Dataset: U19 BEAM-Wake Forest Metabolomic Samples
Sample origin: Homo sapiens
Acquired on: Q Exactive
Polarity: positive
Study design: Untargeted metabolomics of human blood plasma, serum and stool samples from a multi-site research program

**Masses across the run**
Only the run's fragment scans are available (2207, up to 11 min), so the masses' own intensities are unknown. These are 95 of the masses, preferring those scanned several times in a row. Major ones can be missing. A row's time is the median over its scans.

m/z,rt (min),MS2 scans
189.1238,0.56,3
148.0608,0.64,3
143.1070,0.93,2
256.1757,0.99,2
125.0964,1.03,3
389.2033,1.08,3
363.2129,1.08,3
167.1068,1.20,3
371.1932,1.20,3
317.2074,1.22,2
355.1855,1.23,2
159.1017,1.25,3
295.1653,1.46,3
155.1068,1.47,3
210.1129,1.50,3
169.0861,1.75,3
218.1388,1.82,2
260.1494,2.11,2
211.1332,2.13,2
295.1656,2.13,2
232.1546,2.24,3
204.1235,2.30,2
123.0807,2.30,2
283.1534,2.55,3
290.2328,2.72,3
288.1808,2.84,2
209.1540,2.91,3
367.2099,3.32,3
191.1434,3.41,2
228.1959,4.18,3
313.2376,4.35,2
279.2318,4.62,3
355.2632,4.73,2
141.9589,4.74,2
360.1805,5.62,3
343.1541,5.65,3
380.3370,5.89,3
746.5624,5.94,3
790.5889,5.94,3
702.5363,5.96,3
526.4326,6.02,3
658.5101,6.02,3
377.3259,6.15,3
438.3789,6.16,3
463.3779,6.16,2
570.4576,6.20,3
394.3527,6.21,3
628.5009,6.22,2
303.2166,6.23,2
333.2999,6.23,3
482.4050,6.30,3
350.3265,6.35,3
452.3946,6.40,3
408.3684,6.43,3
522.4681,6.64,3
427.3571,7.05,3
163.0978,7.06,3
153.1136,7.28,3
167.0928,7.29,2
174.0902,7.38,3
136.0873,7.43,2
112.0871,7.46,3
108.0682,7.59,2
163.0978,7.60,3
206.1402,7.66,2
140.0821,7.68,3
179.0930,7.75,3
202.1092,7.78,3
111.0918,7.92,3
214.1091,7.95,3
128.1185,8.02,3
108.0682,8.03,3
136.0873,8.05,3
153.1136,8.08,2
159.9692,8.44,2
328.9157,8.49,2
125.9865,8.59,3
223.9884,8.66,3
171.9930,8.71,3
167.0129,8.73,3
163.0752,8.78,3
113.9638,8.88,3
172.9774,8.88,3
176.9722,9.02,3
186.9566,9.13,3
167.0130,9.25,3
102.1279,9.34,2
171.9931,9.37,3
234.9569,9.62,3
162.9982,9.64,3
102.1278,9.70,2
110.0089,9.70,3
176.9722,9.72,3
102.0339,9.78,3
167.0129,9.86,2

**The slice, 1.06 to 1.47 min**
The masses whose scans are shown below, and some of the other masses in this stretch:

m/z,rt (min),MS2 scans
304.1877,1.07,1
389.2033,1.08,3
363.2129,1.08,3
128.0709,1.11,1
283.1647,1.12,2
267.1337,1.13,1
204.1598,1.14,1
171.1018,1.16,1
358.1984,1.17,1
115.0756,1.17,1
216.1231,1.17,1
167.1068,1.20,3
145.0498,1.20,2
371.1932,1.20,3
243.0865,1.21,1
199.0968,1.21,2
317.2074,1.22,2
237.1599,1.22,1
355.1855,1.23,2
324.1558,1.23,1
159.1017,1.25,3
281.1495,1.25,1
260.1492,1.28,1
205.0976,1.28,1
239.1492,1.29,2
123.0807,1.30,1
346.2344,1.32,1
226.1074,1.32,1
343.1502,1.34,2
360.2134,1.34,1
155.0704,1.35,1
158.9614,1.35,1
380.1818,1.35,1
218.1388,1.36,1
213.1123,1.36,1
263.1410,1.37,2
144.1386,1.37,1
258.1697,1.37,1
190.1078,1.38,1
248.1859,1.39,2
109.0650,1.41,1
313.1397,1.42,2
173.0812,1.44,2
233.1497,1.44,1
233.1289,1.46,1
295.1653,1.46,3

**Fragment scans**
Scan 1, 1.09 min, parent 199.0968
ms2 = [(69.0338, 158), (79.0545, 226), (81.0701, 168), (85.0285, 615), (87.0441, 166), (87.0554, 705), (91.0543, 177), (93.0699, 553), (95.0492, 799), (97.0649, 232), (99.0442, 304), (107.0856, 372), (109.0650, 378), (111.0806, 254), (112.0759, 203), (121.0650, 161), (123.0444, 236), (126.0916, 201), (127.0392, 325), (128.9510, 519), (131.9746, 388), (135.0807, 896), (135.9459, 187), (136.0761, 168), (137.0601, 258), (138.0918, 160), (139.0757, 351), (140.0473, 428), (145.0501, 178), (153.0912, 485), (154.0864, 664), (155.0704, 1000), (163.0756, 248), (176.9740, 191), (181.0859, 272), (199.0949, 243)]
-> Formula C10H14O4 ([M+H]+), rings plus double bonds: 4. No structure assigned.
Annotated peaks: 69.0338 C4H5O+; 79.0545 C6H7+; 81.0701 C6H9+; 85.0285 C4H5O2+; 87.0441 C4H7O2+; 91.0543 C7H7+; 93.0699 C7H9+; 95.0492 C6H7O+; 97.0649 C6H9O+; 99.0442 C5H7O2+; 107.0856 C8H11+; 109.0650 C7H9O+; 111.0806 C7H11O+; 121.0650 C8H9O+; 123.0444 C7H7O2+; 127.0392 C6H7O3+; 135.0807 C9H11O+; 137.0601 C8H9O2+; 139.0757 C8H11O2+; 140.0473 C7H8O3+•; 145.0501 C6H9O4+; 153.0912 C9H13O2+; 155.0704 C8H11O3+; 163.0756 C10H11O2+; 181.0859 C10H13O3+; 199.0949 precursor

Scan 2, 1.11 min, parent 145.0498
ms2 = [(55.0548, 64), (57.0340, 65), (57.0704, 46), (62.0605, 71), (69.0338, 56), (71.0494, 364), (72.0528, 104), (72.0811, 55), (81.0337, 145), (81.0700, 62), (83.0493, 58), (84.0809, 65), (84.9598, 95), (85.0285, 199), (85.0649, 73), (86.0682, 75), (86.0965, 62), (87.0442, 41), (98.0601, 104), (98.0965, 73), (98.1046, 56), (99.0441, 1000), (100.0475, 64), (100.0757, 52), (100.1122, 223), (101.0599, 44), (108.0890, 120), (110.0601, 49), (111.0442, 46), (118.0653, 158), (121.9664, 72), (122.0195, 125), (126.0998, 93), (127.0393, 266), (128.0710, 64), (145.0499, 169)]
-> The ion is C6H9O4+.
Annotated peaks: 55.0548 C4H7+; 57.0340 C3H5O+; 57.0704 C4H9+; 69.0338 C4H5O+; 71.0494 C4H7O+; 81.0337 C5H5O+; 83.0493 C5H7O+; 85.0285 C4H5O2+; 87.0442 C4H7O2+; 99.0441 C5H7O2+; 101.0599 C5H9O2+; 127.0393 C6H7O3+; 145.0499 precursor

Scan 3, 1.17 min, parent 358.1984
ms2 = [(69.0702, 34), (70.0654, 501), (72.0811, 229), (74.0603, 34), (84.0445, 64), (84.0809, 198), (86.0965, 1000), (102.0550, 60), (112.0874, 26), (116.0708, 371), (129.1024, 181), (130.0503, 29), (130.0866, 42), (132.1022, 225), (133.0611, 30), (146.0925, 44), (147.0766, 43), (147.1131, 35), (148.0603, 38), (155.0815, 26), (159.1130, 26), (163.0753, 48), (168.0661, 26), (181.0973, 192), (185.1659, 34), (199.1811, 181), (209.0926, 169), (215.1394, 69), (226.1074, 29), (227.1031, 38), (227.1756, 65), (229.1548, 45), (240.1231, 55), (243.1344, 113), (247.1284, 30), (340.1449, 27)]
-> Likely formula C16H27N3O6 ([M+H]+, ion C16H28N3O6+). Likely class: Carboxylic acids and derivatives.
Annotated peaks: 70.0654 C4H8N+; 72.0811 C4H10N+; 84.0445 C4H6NO+; 84.0809 C5H10N+; 86.0965 C5H12N+; 102.0550 C4H8NO2+; 116.0708 C5H10NO2+; 129.1024 C6H13N2O+; 130.0866 C6H12NO2+; 132.1022 C6H14NO2+; 146.0925 C5H12N3O2+; 147.0766 C5H11N2O3+; 163.0753 C10H11O2+; 181.0973 C9H13N2O2+; 199.1811 C11H23N2O+; 209.0926 C10H13N2O3+; 215.1394 C10H19N2O3+; 227.1756 C12H23N2O2+; 229.1548 C11H21N2O3+; 240.1231 C12H18NO4+; 243.1344 C11H19N2O4+
Ranked candidates for C16H27N3O6 [M+H]+: Pro-Glu-Ile, CCC(C)C(NC(=O)C(CCC(=O)O)NC(=O)C1CCCN1)C(=O)O (12%); Glu-Ile-Pro, CCC(C)C(NC(=O)C(N)CCC(=O)O)C(=O)N1CCCC1C(=O)O (3%); other (85%)

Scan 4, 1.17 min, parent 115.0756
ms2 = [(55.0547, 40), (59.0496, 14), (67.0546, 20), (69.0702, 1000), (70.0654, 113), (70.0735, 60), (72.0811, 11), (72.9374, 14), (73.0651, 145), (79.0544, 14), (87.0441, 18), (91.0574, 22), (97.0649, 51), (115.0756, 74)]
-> C6H10O2, seen as [M+H]+. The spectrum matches Gamma-Caprolactone, CCC1CCC(=O)O1 (MSI level 2). Belongs to Organoheterocyclic compounds > Lactones.
Annotated peaks: 55.0547 C4H7+; 67.0546 C5H7+; 69.0702 C5H9+; 73.0651 C4H9O+; 97.0649 C6H9O+; 115.0756 precursor

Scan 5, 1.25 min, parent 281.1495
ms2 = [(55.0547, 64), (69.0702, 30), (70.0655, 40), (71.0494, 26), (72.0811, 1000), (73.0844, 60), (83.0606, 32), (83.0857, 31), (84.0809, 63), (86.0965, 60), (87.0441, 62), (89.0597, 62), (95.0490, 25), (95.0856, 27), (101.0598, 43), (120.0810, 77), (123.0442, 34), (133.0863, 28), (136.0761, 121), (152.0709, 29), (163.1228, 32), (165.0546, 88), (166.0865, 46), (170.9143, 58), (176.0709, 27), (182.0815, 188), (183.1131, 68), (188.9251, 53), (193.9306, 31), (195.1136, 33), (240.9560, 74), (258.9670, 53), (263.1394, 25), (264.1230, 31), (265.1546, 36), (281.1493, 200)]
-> [M+H]+ of C14H20N2O4. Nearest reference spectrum Val-Tyr, CC(C)C(N)C(=O)NC(Cc1ccc(O)cc1)C(=O)O; the fit is partial, so an isomer is as likely. (Carboxylic acids and derivatives).
Annotated peaks: 55.0547 C4H7+; 72.0811 C4H10N+; 123.0442 C7H7O2+; 136.0761 C8H10NO+; 165.0546 C9H9O3+; 182.0815 C9H12NO3+; 281.1493 precursor

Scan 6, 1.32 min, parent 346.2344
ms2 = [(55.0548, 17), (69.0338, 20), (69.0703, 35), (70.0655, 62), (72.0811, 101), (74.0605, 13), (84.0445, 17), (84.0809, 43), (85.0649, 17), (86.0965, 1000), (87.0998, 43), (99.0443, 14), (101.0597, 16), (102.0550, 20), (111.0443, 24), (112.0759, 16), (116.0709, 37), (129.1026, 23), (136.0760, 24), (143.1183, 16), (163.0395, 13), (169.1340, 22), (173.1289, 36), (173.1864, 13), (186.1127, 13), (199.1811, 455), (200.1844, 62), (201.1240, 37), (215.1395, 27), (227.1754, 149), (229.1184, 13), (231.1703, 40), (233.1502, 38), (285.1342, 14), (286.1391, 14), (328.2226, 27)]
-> Tentatively Leu-Leu-Thr, CC(C)CC(N)C(=O)NC(CC(C)C)C(=O)NC(C(=O)O)C(C)O or a related isomer (C16H31N3O5, [M+H]+). Likely class: Polypeptides.
Annotated peaks: 70.0655 C4H8N+; 72.0811 C4H10N+; 84.0809 C5H10N+; 86.0965 C5H12N+; 199.1811 C11H23N2O+; 227.1754 C12H23N2O2+

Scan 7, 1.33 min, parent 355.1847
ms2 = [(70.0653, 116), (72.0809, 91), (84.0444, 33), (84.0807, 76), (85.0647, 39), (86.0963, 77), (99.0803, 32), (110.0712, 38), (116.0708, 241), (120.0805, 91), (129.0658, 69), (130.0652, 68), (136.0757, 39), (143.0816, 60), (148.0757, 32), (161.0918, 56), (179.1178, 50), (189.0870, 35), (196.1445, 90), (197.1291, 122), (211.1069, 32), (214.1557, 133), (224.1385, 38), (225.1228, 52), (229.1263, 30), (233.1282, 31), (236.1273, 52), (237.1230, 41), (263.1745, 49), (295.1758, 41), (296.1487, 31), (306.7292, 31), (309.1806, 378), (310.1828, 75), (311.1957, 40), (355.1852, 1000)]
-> Losses from the precursor: CO2 to 311.1957, CH2O2 to 309.1806. Small ions: 161.0918 C6H13N2O3+, 143.0816 C6H11N2O2+, 136.0757 C8H10NO+, 130.0652 C9H8N+, 129.0658 C5H9N2O2+, 120.0805 C8H10N+, 116.0708 C5H10NO2+, 110.0712 C5H8N3+, 99.0803 C6H11O+, 86.0963 C5H12N+, 85.0647 C5H9O+, 84.0807 C5H10N+, 84.0444 C4H6NO+, 72.0809 C4H10N+, 70.0653 C4H8N+. Possible markers: 130.0652 (indole methylene), 120.0805 (phenylalanine immonium), 86.0963 (leucine or isoleucine immonium). No formula scored well. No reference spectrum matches.

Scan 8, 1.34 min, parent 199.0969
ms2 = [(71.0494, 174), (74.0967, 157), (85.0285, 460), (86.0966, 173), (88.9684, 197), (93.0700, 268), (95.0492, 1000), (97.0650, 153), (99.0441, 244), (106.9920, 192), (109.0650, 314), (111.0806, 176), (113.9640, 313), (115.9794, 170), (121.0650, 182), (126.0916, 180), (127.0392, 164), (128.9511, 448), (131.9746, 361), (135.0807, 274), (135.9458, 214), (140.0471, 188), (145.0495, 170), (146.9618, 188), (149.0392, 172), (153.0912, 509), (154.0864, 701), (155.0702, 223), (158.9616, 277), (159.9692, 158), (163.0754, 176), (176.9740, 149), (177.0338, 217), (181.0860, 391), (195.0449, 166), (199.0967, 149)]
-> Losses from the precursor: H2O to 181.0860, 2 H2O to 163.0754, CH2O2 to 153.0912, CH2O2 + H2O to 135.0807. Small ions: 155.0702 C8H11O3+, 154.0864 C8H12NO2+, 135.0807 C9H11O+, 127.0392 C6H7O3+, 126.0916 C7H12NO+, 121.0650 C8H9O+, 111.0806 C7H11O+, 109.0650 C7H9O+, 99.0441 C5H7O2+, 97.0650 C6H9O+, 95.0492 C6H7O+, 93.0700 C7H9+, 85.0285 C4H5O2+, 71.0494 C4H7O+. No formula scored well. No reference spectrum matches.

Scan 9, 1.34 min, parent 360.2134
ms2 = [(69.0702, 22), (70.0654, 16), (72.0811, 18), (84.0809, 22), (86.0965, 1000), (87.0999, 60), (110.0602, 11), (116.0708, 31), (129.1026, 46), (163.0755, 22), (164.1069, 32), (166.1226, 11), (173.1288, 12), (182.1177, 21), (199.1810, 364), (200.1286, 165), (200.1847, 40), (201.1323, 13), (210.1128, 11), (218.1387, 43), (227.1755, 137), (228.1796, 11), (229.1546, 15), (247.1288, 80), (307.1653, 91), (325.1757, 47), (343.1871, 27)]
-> Tentatively Leu-Leu-Asp, CC(C)CC(N)C(=O)NC(CC(C)C)C(=O)NC(CC(=O)O)C(=O)O or a related isomer (C16H29N3O6, [M+H]+).
Annotated peaks: 86.0965 C5H12N+; 129.1026 C6H13N2O+; 199.1810 C11H23N2O+; 200.1286 C10H18NO3+; 218.1387 C10H20NO4+; 227.1755 C12H23N2O2+; 247.1288 C10H19N2O5+; 307.1653 C16H23N2O4+; 325.1757 C16H25N2O5+
Ranked candidates for C16H29N3O6 [M+H]+: Leu-Leu-Asp, CC(C)CC(N)C(=O)NC(CC(C)C)C(=O)NC(CC(=O)O)C(=O)O (30%); Leu-Ile-Asp, CCC(C)C(NC(=O)C(N)CC(C)C)C(=O)NC(CC(=O)O)C(=O)O (7%); Ile-Leu-Asp, CCC(C)C(N)C(=O)NC(CC(C)C)C(=O)NC(CC(=O)O)C(=O)O (5%); Ile-Ile-Asp, CCC(C)C(N)C(=O)NC(C(=O)NC(CC(=O)O)C(=O)O)C(C)CC (5%); other (53%)

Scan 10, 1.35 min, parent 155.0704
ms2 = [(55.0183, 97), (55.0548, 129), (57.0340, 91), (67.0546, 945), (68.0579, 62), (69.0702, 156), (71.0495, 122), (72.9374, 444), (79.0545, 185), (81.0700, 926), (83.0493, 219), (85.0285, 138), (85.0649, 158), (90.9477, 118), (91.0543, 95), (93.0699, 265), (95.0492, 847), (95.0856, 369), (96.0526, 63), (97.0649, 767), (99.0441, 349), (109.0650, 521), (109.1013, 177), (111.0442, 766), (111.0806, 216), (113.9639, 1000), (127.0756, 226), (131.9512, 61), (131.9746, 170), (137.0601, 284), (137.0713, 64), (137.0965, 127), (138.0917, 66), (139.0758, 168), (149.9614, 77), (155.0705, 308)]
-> The ion is C8H11O3+.
Annotated peaks: 55.0183 C3H3O+; 55.0548 C4H7+; 57.0340 C3H5O+; 67.0546 C5H7+; 69.0702 C5H9+; 71.0495 C4H7O+; 79.0545 C6H7+; 81.0700 C6H9+; 83.0493 C5H7O+; 85.0285 C4H5O2+; 85.0649 C5H9O+; 91.0543 C7H7+; 93.0699 C7H9+; 95.0492 C6H7O+; 97.0649 C6H9O+; 99.0441 C5H7O2+; 109.0650 C7H9O+; 111.0442 C6H7O2+; 111.0806 C7H11O+; 127.0756 C7H11O2+; 137.0601 C8H9O2+; 155.0705 precursor

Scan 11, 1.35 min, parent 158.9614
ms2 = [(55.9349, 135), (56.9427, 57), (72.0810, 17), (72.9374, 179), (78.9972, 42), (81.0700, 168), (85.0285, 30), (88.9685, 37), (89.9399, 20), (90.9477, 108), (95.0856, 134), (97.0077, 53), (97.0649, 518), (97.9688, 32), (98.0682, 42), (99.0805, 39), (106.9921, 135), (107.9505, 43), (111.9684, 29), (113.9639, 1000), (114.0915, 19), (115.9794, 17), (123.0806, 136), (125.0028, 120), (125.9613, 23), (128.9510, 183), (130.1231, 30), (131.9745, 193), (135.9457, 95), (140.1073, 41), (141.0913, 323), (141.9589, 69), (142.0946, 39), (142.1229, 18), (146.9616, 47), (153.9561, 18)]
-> Likely salt cluster ion.

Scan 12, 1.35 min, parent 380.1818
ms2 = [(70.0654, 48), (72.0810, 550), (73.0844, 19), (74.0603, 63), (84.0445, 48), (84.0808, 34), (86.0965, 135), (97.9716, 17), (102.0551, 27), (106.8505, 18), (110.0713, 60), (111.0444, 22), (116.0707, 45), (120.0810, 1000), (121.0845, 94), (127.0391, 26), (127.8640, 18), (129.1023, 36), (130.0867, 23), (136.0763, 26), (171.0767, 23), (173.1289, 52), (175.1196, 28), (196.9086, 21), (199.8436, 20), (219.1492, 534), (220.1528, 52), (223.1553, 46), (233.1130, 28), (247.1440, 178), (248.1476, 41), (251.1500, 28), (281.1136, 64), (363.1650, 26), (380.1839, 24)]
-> Tentatively Val-Phe-Asp, CC(C)C(N)C(=O)NC(Cc1ccccc1)C(=O)NC(CC(=O)O)C(=O)O or a related isomer (C18H25N3O6, [M+H]+). Likely class: Polypeptides.
Annotated peaks: 70.0654 C4H8N+; 72.0810 C4H10N+; 74.0603 C3H8NO+; 84.0445 C4H6NO+; 86.0965 C5H12N+; 110.0713 C5H8N3+; 116.0707 C5H10NO2+; 120.0810 C8H10N+; 173.1289 C8H17N2O2+; 219.1492 C13H19N2O+; 247.1440 C14H19N2O2+; 281.1136 C13H17N2O5+; 380.1839 precursor

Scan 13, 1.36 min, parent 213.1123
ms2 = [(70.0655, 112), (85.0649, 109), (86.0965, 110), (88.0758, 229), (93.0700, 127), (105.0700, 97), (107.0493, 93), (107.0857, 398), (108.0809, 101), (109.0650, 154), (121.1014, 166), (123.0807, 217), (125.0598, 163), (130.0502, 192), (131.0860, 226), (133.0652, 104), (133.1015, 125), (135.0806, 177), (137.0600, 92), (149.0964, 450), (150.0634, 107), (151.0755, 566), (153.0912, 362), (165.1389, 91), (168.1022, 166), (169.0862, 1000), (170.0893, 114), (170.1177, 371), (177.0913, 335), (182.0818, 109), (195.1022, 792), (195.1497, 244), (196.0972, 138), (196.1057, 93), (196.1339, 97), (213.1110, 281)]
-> Losses from the precursor: H2O to 195.1022, 2 H2O to 177.0913, C2H4O2 to 153.0912, CH2O2 + H2O to 149.0964. Small ions: 168.1022 C9H14NO2+, 149.0964 C10H13O+, 137.0600 C8H9O2+, 135.0806 C9H11O+, 133.1015 C10H13+, 125.0598 C7H9O2+, 123.0807 C8H11O+, 121.1014 C9H13+, 109.0650 C7H9O+, 108.0809 C7H10N+, 107.0857 C8H11+, 107.0493 C7H7O+, 105.0700 C8H9+, 93.0700 C7H9+, 88.0758 C4H10NO+, 85.0649 C5H9O+, 70.0655 C4H8N+. No formula scored well. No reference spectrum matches.

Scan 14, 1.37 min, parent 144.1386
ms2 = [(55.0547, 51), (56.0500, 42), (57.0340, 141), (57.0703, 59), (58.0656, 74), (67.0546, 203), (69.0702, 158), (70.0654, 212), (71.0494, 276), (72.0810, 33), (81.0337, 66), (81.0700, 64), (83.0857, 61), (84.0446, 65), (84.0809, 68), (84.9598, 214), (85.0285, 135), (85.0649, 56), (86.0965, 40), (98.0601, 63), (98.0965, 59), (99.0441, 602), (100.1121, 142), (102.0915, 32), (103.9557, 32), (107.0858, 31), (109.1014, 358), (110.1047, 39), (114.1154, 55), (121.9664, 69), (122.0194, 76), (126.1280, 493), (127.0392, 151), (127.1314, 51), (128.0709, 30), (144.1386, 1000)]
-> Likely formula C8H17NO ([M+H]+, ion C8H18NO+).
Annotated peaks: 55.0547 C4H7+; 56.0500 C3H6N+; 57.0340 C3H5O+; 57.0703 C4H9+; 58.0656 C3H8N+; 67.0546 C5H7+; 69.0702 C5H9+; 70.0654 C4H8N+; 71.0494 C4H7O+; 72.0810 C4H10N+; 81.0700 C6H9+; 83.0857 C6H11+; 84.0809 C5H10N+; 85.0649 C5H9O+; 86.0965 C5H12N+; 98.0965 C6H12N+; 100.1121 C6H14N+; 102.0915 C5H12NO+; 109.1014 C8H13+; 126.1280 C8H16N+; 144.1386 precursor

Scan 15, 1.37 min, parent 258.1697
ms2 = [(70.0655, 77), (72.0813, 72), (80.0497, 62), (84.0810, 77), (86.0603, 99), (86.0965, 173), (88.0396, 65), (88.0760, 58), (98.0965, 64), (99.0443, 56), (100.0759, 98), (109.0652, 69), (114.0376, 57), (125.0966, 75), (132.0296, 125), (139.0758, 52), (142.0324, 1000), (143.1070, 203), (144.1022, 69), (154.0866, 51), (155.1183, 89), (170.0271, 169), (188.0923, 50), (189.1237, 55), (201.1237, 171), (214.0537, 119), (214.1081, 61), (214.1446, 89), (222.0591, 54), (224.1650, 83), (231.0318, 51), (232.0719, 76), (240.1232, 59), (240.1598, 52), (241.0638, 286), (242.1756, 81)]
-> Tentative composition C13H24NO4+. A better scan would help confirm this. Much of the strong signal is not assigned to this ion.

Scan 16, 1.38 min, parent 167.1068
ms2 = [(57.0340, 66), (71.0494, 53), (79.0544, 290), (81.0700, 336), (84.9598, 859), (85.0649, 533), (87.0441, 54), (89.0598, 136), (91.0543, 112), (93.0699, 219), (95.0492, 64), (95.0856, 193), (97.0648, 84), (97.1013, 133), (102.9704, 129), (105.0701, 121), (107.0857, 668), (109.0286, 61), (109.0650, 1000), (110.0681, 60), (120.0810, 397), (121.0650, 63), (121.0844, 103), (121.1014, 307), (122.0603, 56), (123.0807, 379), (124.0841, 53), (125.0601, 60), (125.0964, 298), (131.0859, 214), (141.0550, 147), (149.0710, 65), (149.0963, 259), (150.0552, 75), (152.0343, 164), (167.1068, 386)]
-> Losses from the precursor: H2O to 149.0963, C2H2O to 125.0964, CH2O2 to 121.1014, C2H4O2 to 107.0857. Small ions: 149.0963 C10H13O+, 125.0964 C8H13O+, 125.0601 C7H9O2+, 123.0807 C8H11O+, 122.0603 C7H8NO+, 121.1014 C9H13+, 121.0650 C8H9O+, 120.0810 C8H10N+, 109.0650 C7H9O+, 109.0286 C6H5O2+, 107.0857 C8H11+, 105.0701 C8H9+, 97.1013 C7H13+, 97.0648 C6H9O+, 95.0856 C7H11+, 95.0492 C6H7O+, 93.0699 C7H9+, 91.0543 C7H7+, 89.0598 C4H9O2+, 87.0441 C4H7O2+, 85.0649 C5H9O+, 81.0700 C6H9+, 79.0544 C6H7+, 71.0494 C4H7O+, 57.0340 C3H5O+. Possible markers: 120.0810 (phenylalanine immonium). No formula scored well. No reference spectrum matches.

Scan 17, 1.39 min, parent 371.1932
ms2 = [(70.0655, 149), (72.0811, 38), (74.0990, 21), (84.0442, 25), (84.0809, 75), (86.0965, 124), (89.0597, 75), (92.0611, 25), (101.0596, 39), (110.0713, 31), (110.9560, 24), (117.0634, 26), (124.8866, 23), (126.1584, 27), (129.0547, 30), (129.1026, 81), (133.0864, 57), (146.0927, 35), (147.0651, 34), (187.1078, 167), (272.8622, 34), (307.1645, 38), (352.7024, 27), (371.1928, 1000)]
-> Tentative composition C16H27N4O6+. A better scan would help confirm this.
Annotated peaks: 70.0655 C4H8N+; 72.0811 C4H10N+; 84.0442 C4H6NO+; 84.0809 C5H10N+; 86.0965 C5H12N+; 89.0597 C4H9O2+; 101.0596 C5H9O2+; 110.0713 C5H8N3+; 129.0547 C6H9O3+; 129.1026 C6H13N2O+; 133.0864 C6H13O3+; 146.0927 C5H12N3O2+; 147.0651 C6H11O4+; 187.1078 C8H15N2O3+; 371.1928 precursor

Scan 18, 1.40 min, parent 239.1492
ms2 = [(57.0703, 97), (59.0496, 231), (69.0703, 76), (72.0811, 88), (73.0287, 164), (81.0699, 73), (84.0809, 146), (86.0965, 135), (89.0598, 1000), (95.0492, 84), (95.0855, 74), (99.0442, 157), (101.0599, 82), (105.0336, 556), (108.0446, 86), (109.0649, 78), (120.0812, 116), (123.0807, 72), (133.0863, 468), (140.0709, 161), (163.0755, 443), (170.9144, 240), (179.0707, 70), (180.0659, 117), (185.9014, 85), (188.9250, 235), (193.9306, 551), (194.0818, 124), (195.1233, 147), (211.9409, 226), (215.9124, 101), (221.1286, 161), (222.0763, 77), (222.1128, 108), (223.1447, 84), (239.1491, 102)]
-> Small ions: 140.0709 C7H10NO2+, 133.0863 C6H13O3+, 120.0812 C8H10N+, 108.0446 C6H6NO+, 89.0598 C4H9O2+, 86.0965 C5H12N+, 84.0809 C5H10N+, 72.0811 C4H10N+, 59.0496 C3H7O+, 57.0703 C4H9+. Possible markers: 133.0863 (polyethylene glycol unit), 89.0598 (polyethylene glycol unit). No formula scored well. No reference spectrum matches.

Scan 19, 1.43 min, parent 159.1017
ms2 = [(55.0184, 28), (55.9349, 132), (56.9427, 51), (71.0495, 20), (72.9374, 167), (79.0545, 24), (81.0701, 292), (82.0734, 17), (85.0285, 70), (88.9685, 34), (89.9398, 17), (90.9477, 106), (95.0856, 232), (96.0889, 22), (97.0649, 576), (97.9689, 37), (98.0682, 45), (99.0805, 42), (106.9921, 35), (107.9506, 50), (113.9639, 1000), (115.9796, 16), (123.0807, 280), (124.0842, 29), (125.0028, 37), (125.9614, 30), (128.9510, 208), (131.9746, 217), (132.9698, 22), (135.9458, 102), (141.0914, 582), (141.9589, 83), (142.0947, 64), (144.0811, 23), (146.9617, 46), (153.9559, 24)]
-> Likely formula C8H14O3 ([M+H]+, ion C8H15O3+).
Annotated peaks: 81.0701 C6H9+; 85.0285 C4H5O2+; 95.0856 C7H11+; 97.0649 C6H9O+; 99.0805 C6H11O+; 123.0807 C8H11O+; 141.0914 C8H13O2+
Ranked candidates for C8H14O3 [M+H]+: 3-(oxan-2-yl)propanoic acid, O=C(O)CCC1CCCCO1 (10%); other (90%)

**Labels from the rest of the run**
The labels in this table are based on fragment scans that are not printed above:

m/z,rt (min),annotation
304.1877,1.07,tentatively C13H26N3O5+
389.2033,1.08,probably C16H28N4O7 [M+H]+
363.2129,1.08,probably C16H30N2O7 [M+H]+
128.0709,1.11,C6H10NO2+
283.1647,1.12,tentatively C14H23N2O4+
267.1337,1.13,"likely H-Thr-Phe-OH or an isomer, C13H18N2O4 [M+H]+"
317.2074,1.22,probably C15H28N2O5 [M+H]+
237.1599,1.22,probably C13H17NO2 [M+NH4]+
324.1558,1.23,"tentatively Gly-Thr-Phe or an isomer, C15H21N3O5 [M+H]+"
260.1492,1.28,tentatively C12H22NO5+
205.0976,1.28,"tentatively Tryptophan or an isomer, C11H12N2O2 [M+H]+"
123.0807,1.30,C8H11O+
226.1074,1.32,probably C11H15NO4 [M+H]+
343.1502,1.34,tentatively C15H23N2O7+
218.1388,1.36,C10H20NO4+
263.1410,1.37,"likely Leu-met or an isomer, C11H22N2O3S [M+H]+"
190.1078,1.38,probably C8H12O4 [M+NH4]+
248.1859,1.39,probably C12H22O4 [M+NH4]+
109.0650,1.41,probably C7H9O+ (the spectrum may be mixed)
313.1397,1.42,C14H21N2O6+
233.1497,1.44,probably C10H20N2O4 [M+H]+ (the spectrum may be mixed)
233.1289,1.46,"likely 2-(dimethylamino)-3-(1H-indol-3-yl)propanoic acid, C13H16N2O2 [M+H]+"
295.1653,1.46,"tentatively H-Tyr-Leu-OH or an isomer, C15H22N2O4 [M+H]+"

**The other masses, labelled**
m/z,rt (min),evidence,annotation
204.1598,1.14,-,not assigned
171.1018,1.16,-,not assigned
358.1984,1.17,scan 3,probably C16H27N3O6 [M+H]+
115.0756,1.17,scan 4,"putatively Gamma-Caprolactone, C6H10O2 [M+H]+"
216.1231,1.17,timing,probably [M+NH4]+ of the molecule that gives 199.0968 (C10H14O4)
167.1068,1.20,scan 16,not assigned
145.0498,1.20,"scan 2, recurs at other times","C6H9O4+ (perhaps background, or a peak's tail)"
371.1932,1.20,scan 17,tentatively C16H27N4O6+
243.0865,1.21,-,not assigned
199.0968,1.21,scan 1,probably C10H14O4 [M+H]+
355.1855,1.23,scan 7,not assigned
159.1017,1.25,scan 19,probably C8H14O3 [M+H]+
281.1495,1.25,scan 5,"tentatively Val-Tyr or an isomer, C14H20N2O4 [M+H]+"
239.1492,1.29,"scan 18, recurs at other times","not assigned (perhaps background, or a peak's tail)"
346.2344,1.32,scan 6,"tentatively Leu-Leu-Thr or an isomer, C16H31N3O5 [M+H]+"
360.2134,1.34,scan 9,"tentatively Leu-Leu-Asp or an isomer, C16H29N3O6 [M+H]+"
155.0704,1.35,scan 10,C8H11O3+
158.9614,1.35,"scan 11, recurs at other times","probably a salt cluster ion (perhaps background, or a peak's tail)"
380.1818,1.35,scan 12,"tentatively Val-Phe-Asp or an isomer, C18H25N3O6 [M+H]+"
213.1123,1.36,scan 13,not assigned
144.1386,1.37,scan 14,probably C8H17NO [M+H]+
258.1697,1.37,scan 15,tentatively C13H24NO4+ (the spectrum may be mixed)
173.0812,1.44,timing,probably [M+H]+ of the molecule that gives 190.1078 (C8H12O4)

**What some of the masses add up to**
- At 1.21 min, 2 masses probably come from one molecule, C10H14O4: 199.0968 [M+H]+ and 216.1231 [M+NH4]+.
- At 1.38 min, 2 masses probably come from one molecule, C8H12O4: 190.1078 [M+NH4]+ and 173.0812 [M+H]+.